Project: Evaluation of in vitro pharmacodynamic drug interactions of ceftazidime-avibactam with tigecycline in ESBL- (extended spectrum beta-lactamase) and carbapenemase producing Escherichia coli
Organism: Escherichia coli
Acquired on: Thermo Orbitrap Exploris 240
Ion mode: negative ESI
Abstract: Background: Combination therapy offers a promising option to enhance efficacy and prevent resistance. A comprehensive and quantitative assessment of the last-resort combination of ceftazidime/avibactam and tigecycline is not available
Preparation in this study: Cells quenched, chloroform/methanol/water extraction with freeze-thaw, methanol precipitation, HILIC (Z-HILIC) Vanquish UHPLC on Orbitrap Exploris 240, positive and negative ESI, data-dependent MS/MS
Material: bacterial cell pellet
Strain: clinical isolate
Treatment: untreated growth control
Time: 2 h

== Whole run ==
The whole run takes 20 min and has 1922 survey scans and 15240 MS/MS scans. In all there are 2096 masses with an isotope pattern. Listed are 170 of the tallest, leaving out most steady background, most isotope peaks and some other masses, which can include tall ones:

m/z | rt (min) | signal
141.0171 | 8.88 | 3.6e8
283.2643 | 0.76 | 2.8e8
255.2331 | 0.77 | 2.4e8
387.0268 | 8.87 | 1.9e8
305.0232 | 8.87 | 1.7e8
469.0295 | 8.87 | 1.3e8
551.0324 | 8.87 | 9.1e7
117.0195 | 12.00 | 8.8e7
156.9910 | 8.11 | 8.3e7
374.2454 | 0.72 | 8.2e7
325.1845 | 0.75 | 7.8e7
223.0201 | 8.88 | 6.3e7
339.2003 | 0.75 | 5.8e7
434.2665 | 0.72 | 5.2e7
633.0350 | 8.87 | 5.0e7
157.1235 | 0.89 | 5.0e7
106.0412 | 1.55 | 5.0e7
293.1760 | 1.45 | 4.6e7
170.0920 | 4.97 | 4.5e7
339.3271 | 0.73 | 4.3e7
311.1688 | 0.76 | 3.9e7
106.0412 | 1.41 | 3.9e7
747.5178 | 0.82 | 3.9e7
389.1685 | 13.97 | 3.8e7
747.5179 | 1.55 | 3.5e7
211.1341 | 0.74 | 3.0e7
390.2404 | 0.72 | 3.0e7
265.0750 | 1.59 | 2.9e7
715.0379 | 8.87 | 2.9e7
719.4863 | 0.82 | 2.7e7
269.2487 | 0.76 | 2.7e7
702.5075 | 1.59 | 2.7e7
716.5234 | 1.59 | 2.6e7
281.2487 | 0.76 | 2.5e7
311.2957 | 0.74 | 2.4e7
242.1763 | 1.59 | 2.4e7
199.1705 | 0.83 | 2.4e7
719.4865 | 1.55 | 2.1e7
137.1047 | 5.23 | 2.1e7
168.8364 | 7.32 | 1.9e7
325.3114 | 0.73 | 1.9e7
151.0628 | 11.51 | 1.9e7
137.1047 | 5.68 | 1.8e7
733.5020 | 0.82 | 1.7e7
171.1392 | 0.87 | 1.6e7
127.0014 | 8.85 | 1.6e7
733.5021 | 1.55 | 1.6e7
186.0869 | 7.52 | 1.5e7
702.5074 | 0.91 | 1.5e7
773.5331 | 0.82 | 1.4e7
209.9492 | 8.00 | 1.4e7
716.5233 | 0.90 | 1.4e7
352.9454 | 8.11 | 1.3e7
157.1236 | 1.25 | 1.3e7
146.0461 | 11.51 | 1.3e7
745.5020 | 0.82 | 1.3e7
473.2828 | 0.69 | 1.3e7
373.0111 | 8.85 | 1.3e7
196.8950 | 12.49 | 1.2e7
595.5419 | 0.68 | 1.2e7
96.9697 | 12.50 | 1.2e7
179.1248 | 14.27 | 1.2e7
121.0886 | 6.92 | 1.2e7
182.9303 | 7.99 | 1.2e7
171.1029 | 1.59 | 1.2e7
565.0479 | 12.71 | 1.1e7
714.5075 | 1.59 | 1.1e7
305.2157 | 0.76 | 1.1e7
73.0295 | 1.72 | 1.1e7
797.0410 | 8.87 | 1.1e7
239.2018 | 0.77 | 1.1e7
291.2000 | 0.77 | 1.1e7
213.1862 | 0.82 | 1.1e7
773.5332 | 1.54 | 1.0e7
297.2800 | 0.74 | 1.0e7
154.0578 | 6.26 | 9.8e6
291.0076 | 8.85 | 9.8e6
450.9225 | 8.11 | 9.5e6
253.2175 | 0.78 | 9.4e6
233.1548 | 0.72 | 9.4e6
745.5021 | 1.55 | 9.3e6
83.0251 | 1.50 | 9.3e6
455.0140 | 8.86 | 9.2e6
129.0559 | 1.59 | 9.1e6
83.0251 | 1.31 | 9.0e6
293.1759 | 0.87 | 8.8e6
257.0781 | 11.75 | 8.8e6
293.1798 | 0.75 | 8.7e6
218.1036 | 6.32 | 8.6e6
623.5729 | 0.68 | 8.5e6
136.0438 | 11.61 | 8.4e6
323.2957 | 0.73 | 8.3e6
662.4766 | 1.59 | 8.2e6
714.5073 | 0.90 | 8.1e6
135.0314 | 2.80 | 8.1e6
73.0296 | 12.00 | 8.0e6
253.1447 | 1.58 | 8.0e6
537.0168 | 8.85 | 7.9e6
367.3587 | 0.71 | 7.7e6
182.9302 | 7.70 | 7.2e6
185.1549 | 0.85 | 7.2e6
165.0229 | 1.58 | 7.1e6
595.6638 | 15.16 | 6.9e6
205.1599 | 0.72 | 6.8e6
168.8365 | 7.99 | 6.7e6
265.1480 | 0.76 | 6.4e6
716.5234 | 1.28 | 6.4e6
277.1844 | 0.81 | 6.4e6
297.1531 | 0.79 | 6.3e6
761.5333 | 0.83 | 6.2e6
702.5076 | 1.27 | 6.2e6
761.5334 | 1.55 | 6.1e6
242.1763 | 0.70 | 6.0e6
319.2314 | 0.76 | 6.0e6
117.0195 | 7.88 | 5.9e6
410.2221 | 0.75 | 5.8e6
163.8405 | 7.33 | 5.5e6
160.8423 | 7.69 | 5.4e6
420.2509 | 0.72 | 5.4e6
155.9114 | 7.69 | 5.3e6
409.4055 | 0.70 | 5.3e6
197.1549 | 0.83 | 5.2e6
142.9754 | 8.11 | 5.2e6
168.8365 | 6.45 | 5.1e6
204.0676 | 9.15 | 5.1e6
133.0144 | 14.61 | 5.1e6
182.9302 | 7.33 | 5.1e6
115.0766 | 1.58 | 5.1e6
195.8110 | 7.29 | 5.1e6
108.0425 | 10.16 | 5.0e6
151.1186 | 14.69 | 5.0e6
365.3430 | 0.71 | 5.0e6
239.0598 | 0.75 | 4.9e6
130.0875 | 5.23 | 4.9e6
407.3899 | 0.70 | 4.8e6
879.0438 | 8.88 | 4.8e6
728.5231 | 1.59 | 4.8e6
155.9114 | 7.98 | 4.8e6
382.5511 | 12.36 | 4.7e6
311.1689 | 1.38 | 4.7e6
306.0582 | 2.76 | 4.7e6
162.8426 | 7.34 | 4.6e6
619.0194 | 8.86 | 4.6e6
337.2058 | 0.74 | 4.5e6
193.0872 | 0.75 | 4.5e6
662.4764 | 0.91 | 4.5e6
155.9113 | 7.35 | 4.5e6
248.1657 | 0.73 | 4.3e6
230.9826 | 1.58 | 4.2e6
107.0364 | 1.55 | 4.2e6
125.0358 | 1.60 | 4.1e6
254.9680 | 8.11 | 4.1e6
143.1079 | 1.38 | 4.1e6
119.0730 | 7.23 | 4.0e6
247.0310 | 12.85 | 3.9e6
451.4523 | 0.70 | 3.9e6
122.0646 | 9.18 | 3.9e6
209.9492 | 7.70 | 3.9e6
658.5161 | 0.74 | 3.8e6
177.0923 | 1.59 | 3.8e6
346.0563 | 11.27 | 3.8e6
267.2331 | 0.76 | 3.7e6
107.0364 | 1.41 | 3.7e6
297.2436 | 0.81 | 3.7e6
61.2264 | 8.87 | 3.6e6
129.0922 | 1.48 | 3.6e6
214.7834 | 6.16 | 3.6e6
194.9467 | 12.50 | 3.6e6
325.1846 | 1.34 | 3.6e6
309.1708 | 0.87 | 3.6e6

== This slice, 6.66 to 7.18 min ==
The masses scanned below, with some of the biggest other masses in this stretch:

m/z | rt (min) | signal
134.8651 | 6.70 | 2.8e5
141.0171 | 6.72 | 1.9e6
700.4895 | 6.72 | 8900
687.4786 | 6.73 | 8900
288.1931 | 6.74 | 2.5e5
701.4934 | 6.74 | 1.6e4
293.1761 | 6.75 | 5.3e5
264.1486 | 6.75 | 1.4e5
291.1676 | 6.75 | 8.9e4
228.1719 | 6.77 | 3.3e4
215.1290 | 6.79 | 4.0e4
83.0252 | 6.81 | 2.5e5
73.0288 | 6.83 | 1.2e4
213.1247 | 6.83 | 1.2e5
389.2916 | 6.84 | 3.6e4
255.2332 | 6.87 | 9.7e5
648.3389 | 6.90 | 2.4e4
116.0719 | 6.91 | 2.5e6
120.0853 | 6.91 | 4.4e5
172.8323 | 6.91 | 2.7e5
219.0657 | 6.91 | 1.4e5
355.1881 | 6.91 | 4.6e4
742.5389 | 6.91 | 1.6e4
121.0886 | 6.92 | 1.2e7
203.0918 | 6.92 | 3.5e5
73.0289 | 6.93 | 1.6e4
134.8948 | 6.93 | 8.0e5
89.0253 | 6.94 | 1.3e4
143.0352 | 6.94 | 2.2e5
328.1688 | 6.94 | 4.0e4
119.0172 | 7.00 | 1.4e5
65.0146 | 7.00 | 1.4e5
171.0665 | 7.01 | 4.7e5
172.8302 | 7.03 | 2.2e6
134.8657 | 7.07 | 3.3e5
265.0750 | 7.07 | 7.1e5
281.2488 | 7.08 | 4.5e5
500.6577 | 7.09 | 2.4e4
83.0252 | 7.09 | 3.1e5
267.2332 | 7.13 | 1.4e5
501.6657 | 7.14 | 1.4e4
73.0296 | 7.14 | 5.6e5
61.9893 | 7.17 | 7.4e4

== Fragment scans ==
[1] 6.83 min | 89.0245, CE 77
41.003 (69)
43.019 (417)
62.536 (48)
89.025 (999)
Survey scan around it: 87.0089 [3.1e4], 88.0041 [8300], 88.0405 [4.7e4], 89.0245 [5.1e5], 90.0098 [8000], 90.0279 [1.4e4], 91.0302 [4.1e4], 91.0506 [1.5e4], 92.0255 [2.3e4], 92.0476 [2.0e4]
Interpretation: Ion formula C3H5O3-; adduct and structure open. Confidence 1.00.
Peaks: 41.003 = C2HO- loss of CH4O2; 43.019 = C2H3O- loss of CH2O2; 89.025 = precursor

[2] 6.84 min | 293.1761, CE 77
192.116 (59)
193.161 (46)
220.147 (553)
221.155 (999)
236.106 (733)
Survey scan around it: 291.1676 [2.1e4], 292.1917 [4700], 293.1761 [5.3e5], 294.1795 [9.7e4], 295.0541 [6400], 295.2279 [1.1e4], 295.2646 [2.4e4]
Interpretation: Precursor ion composition C17H25O4-; no structure assigned.
Peaks: 193.161 = C13H21O- loss of C4H4O3; 220.147 = C14H20O2-•; 221.155 = C14H21O2- loss of C3H4O2; 236.106 = C13H16O4-•

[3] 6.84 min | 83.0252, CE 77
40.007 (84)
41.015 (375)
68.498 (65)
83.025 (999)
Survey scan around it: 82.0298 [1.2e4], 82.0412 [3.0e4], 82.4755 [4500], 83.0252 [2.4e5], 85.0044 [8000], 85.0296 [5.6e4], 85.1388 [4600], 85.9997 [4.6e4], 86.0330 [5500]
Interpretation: Likely formula C3H4N2O ([M-H]-, ion C3H3N2O-). Confidence 0.98.
Structure candidates for C3H4N2O [M-H]-, most likely first: N-cyanoacetamide, CC(=O)NC#N 0.45; something else 0.55

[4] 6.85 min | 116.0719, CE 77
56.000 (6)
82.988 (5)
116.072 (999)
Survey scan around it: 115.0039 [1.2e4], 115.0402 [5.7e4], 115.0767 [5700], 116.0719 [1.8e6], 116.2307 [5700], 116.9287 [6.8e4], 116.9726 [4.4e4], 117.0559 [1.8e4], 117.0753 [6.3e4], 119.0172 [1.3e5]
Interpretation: Ion formula C5H10NO2-; adduct and structure open. A better scan would help confirm this.

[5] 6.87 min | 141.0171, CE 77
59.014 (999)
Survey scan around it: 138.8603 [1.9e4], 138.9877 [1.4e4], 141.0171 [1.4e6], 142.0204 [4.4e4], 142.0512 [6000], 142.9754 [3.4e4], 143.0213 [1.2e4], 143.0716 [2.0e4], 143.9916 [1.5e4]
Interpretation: Ion formula probably C4H6NaO4-. Another ion of the same compound would help confirm this. Confidence 0.87.
Peaks: 59.014 = C2H3O2- loss of C2H3NaO2

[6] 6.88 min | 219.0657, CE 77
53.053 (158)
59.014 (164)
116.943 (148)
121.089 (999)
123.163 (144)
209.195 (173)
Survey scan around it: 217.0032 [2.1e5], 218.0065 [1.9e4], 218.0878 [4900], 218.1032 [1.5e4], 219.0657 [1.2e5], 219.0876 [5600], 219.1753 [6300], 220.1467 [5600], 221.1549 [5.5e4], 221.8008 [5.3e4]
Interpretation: Losses from the precursor: H3PO4 to 121.089. No confident formula. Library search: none.

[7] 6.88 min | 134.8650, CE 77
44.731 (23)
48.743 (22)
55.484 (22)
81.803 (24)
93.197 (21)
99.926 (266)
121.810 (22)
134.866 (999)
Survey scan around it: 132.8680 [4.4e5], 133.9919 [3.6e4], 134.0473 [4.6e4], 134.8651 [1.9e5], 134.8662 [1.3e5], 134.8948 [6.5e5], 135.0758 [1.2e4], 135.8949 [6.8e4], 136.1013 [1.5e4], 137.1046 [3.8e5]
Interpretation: Likely inorganic or metal-containing ion. A better scan would help confirm this. Confidence 0.78. The spectrum may be mixed.

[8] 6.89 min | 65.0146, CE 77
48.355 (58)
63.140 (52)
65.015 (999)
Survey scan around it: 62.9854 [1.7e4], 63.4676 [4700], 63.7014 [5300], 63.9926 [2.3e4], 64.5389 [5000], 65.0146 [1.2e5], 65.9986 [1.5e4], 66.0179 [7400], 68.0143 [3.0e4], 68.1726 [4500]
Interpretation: Ion formula probably C3HN2-. A better scan would help confirm this.

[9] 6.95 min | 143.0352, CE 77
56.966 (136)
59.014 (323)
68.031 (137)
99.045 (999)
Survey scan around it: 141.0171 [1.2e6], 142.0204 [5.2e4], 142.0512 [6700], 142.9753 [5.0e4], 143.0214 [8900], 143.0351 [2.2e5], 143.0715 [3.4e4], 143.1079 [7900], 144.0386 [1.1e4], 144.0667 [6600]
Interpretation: Likely formula C6H8O4 ([M-H]-, ion C6H7O4-). Confidence 0.78.
Structure candidates for C6H8O4 [M-H]-, most likely first: Lactide, CC1OC(=O)C(C)OC1=O 0.34; 2-methylideneglutaric acid, C=C(CCC(=O)O)C(=O)O 0.10; 1,1-Cyclobutanedicarboxylic acid, O=C(O)C1(C(=O)O)CCC1 0.03; something else 0.53
Peaks: 59.014 = C2H3O2- loss of C4H4O2; 99.045 = C5H7O2- loss of CO2

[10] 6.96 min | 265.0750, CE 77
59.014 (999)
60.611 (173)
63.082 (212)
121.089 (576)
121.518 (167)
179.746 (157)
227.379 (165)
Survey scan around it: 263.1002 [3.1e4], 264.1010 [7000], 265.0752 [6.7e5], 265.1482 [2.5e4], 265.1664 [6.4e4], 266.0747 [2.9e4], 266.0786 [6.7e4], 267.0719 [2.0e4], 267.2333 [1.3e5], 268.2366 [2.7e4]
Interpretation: Ion formula C10H17O6S-; adduct and structure open. A better scan would help confirm this. Much of the strong signal is not assigned to this ion.

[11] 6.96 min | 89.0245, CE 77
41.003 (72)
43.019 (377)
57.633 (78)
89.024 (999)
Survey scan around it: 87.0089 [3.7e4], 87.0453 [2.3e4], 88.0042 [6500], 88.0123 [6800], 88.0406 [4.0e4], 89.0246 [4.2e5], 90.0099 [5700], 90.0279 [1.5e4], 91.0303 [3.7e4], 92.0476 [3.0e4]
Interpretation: Ion formula C3H5O3-; adduct and structure open. Confidence 1.00.
Peaks: 41.003 = C2HO- loss of CH4O2; 43.019 = C2H3O- loss of CH2O2; 89.024 = precursor

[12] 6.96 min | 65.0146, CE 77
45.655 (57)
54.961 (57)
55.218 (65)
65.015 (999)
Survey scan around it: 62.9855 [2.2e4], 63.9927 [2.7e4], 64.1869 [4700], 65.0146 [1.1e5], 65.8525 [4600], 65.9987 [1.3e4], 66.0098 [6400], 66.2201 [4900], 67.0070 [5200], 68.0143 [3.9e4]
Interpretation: Ion formula C3HN2-; adduct and structure open. A better scan would help confirm this.

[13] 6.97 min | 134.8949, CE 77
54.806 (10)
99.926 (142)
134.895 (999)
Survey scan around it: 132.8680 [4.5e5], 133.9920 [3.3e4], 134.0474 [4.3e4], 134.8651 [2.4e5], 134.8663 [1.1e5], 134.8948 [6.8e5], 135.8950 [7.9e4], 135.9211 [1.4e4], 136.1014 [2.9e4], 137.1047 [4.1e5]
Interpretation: Likely inorganic or metal-containing ion. A better scan would help confirm this. Confidence 0.78.

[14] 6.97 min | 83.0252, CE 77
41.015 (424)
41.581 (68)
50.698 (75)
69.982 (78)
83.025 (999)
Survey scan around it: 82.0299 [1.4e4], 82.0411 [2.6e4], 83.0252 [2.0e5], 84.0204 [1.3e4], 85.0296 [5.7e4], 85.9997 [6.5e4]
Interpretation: Likely formula C3H4N2O ([M-H]-, ion C3H3N2O-). A better scan would help confirm this. Confidence 0.91.
Structure candidates for C3H4N2O [M-H]-, most likely first: N-cyanoacetamide, CC(=O)NC#N 0.33; something else 0.67

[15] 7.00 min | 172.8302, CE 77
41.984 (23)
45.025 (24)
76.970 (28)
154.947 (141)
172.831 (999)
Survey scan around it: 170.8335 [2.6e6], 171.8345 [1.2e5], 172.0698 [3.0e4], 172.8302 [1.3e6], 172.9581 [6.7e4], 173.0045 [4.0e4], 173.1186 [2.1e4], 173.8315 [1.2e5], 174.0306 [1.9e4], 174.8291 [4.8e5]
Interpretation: Likely inorganic or metal-containing ion. Confidence 0.80.

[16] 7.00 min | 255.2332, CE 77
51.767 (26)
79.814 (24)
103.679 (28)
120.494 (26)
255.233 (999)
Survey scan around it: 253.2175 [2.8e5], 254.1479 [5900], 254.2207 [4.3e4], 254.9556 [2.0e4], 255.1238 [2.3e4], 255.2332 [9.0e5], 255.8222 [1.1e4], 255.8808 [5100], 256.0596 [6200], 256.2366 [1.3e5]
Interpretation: Ion formula C16H31O2-; adduct and structure open. A better scan would help confirm this.

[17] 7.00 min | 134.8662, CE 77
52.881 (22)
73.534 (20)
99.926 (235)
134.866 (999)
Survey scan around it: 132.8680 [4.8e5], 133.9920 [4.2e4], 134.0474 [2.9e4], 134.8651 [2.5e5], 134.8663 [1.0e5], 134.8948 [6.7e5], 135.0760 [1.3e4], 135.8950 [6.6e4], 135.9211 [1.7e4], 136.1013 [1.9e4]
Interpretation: Likely inorganic or metal-containing ion. A better scan would help confirm this. Confidence 0.78. The spectrum may be mixed.

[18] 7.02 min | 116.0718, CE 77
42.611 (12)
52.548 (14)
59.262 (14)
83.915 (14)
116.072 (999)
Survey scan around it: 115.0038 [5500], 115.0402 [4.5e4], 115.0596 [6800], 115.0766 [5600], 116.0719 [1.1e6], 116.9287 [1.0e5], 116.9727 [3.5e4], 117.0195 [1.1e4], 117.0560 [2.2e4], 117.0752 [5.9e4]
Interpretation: Ion formula C5H10NO2-; adduct and structure open. A better scan would help confirm this.

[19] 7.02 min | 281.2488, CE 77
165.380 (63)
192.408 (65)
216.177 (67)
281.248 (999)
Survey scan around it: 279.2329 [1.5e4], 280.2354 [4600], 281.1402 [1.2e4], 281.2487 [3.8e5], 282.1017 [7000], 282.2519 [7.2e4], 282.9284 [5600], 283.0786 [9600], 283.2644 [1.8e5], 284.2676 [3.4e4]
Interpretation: Ion formula probably C18H33O2-. A better scan would help confirm this.

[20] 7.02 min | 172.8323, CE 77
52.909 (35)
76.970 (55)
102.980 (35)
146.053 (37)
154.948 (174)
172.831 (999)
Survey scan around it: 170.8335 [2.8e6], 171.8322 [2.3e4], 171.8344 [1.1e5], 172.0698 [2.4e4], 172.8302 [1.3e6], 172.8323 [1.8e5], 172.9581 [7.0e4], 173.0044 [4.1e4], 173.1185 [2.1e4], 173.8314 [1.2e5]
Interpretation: Likely inorganic or metal-containing ion. Confidence 0.65.

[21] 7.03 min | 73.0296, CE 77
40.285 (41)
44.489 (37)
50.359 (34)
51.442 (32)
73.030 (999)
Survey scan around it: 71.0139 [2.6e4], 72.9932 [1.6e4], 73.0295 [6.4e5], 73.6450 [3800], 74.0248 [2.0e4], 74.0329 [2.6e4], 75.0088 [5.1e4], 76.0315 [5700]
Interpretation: Ion formula probably C3H5O2-. A better scan would help confirm this.

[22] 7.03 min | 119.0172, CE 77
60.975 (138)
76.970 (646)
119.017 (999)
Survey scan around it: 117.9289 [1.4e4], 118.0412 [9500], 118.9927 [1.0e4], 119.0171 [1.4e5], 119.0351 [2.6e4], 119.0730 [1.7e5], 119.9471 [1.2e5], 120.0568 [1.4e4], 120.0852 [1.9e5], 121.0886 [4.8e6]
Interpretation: Ion formula probably C4H7O2S-. Confidence 0.51. Class: Sulfonyls. The spectrum may be mixed.
Peaks: 60.975 = CHOS- loss of C3H6O; 76.970 = CHO2S- loss of C3H6; 119.017 = precursor

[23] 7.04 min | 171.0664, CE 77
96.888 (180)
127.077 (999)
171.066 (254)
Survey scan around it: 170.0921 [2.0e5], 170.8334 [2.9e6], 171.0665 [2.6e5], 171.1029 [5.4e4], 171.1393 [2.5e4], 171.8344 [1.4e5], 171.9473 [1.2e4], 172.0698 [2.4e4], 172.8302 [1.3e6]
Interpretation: Likely formula C8H12O4 ([M-H]-, ion C8H11O4-). A better scan would help confirm this. Confidence 0.73. The spectrum may be mixed.
Structure candidates for C8H12O4 [M-H]-, most likely first: 1,4-Cyclohexanedicarboxylic acid, O=C(O)C1CCC(C(=O)O)CC1 0.27; something else 0.73
Peaks: 127.077 = C7H11O2- loss of CO2; 171.066 = precursor

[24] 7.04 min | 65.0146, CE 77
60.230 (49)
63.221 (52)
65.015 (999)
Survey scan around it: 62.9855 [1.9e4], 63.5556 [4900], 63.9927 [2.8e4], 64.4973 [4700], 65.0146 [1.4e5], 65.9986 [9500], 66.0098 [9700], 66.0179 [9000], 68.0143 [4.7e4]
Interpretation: Ion formula probably C3HN2-. A better scan would help confirm this.

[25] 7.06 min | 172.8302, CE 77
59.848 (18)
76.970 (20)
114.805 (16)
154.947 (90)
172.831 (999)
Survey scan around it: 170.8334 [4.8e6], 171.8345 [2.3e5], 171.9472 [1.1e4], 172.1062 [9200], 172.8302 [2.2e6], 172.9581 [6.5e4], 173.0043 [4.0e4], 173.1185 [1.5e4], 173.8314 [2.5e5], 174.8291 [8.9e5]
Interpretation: Likely inorganic or metal-containing ion. A better scan would help confirm this. Confidence 0.78.

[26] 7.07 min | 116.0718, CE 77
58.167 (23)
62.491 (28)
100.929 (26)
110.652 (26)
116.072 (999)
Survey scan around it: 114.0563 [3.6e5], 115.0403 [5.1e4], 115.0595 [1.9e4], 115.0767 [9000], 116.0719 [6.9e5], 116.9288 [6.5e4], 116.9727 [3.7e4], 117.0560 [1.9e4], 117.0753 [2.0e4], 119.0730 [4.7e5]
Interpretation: Ion formula C5H10NO2-; adduct and structure open. A better scan would help confirm this.

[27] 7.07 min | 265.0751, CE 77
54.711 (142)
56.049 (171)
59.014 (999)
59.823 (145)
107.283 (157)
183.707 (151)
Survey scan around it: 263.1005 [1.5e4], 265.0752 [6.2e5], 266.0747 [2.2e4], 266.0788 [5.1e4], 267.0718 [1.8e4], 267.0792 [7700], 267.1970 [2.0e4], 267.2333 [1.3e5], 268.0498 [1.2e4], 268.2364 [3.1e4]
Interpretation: Likely formula C10H18O6S ([M-H]-, ion C10H17O6S-). A better scan would help confirm this. Confidence 0.71.
Peaks: 59.014 = C2H3O2-

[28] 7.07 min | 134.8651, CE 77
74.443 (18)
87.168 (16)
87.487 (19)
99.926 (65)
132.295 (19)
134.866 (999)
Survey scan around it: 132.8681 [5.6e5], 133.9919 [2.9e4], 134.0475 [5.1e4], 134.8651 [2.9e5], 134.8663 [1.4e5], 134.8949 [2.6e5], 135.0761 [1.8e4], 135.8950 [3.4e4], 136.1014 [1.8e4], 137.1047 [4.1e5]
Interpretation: Likely inorganic or metal-containing ion. A better scan would help confirm this. Confidence 0.78. The spectrum may be mixed.

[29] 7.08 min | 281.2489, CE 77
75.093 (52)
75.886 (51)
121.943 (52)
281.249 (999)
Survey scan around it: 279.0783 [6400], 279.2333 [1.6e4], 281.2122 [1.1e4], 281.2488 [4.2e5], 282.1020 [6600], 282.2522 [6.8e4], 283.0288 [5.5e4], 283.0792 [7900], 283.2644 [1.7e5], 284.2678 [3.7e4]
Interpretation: Ion formula C18H33O2-; adduct and structure open.

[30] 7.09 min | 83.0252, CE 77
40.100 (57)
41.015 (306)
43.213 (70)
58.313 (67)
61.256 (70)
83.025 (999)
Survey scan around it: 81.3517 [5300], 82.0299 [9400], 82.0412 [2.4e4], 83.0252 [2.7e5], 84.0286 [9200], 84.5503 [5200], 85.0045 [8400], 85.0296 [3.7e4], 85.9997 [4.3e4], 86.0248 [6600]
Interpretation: Likely formula C3H4N2O ([M-H]-, ion C3H3N2O-). A better scan would help confirm this. Confidence 0.92.
Structure candidates for C3H4N2O [M-H]-, most likely first: N-cyanoacetamide, CC(=O)NC#N 0.13; something else 0.87

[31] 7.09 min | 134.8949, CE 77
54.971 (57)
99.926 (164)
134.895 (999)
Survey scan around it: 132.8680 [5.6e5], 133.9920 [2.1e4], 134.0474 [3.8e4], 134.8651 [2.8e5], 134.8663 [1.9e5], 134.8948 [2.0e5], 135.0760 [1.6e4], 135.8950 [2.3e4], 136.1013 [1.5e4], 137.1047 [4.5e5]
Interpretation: Likely inorganic or metal-containing ion. A better scan would help confirm this. Confidence 0.78. The spectrum may be mixed.

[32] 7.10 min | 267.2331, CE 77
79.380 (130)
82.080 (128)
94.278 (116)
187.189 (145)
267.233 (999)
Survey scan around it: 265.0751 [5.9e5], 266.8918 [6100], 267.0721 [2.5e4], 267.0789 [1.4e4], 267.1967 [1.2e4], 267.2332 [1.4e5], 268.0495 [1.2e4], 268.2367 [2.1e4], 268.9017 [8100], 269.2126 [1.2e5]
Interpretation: Ion formula probably C17H31O2-. A better scan would help confirm this.

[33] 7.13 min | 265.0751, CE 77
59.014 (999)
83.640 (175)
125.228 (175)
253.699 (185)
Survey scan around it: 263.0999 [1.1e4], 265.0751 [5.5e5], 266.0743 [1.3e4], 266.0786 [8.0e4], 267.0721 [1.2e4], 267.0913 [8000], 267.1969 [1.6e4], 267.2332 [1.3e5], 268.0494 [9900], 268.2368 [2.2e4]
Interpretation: Likely formula C10H18O6S ([M-H]-, ion C10H17O6S-). A better scan would help confirm this. Confidence 0.71.
Peaks: 59.014 = C2H3O2-

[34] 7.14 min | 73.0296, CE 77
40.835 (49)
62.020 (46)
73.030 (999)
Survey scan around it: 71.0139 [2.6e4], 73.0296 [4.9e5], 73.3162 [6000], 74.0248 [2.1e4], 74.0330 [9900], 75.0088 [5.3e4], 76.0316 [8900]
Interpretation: Ion formula C3H5O2-; adduct and structure open. A better scan would help confirm this.

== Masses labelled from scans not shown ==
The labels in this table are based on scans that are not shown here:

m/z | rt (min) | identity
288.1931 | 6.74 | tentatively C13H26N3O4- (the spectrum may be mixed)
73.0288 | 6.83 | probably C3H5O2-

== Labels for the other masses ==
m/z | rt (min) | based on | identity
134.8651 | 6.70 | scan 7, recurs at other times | probably an inorganic or metal-containing ion (perhaps background, or a peak's tail)
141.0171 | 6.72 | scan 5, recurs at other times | tentatively C4H6NaO4- (perhaps background, or a peak's tail)
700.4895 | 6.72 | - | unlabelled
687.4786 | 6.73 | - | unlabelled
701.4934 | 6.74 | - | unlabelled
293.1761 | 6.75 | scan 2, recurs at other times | C17H25O4- (perhaps background, or a peak's tail)
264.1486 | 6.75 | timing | probably [M+Cl]- of the molecule that gives 288.1931 (tentatively C11H23N3O2)
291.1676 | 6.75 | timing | probably [M+NO3]- of the molecule that gives 288.1931 (tentatively C11H23N3O2)
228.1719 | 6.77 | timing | probably [M-H]- of the molecule that gives 288.1931 (tentatively C11H23N3O2)
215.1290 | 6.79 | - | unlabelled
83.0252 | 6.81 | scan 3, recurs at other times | probably C3H4N2O [M-H]- (perhaps background, or a peak's tail)
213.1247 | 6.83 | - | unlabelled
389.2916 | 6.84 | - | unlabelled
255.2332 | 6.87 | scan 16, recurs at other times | probably C16H31O2- (perhaps background, or a peak's tail)
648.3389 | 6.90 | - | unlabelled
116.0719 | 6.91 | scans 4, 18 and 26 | probably C5H10NO2-
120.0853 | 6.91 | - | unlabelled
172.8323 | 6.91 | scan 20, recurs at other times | probably an inorganic or metal-containing ion (perhaps background, or a peak's tail)
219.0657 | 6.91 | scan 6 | unlabelled
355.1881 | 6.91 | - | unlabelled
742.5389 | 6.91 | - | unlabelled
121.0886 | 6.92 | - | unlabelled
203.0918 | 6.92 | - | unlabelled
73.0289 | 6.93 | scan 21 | tentatively C3H5O2-
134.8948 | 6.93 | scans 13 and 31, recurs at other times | probably an inorganic or metal-containing ion (perhaps background, or a peak's tail)
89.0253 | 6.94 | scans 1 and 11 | C3H5O3-
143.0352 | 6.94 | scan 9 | probably C6H8O4 [M-H]-
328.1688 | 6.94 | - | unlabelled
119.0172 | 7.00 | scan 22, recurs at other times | tentatively C4H7O2S- (the spectrum may be mixed) (perhaps background, or a peak's tail)
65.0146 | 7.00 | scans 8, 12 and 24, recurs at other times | tentatively C3HN2- (perhaps background, or a peak's tail)
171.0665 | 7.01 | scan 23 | probably C8H12O4 [M-H]- (the spectrum may be mixed)
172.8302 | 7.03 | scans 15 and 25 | probably an inorganic or metal-containing ion
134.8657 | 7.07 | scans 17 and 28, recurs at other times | probably an inorganic or metal-containing ion (perhaps background, or a peak's tail)
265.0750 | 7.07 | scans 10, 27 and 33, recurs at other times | probably C10H18O6S [M-H]- (perhaps background, or a peak's tail)
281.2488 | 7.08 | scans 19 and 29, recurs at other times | tentatively C18H33O2- (perhaps background, or a peak's tail)
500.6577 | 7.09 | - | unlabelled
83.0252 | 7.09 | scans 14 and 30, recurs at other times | probably C3H4N2O [M-H]- (perhaps background, or a peak's tail)
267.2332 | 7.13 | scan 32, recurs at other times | tentatively C17H31O2- (perhaps background, or a peak's tail)
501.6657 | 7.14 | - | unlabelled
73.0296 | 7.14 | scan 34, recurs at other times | probably C3H5O2- (perhaps background, or a peak's tail)
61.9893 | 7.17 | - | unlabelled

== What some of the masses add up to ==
- At 6.74 min, 4 masses probably come from one molecule, C11H23N3O2: 288.1931 [M+CH3COO]-, 228.1719 [M-H]-, 264.1486 [M+Cl]- and 291.1676 [M+NO3]-.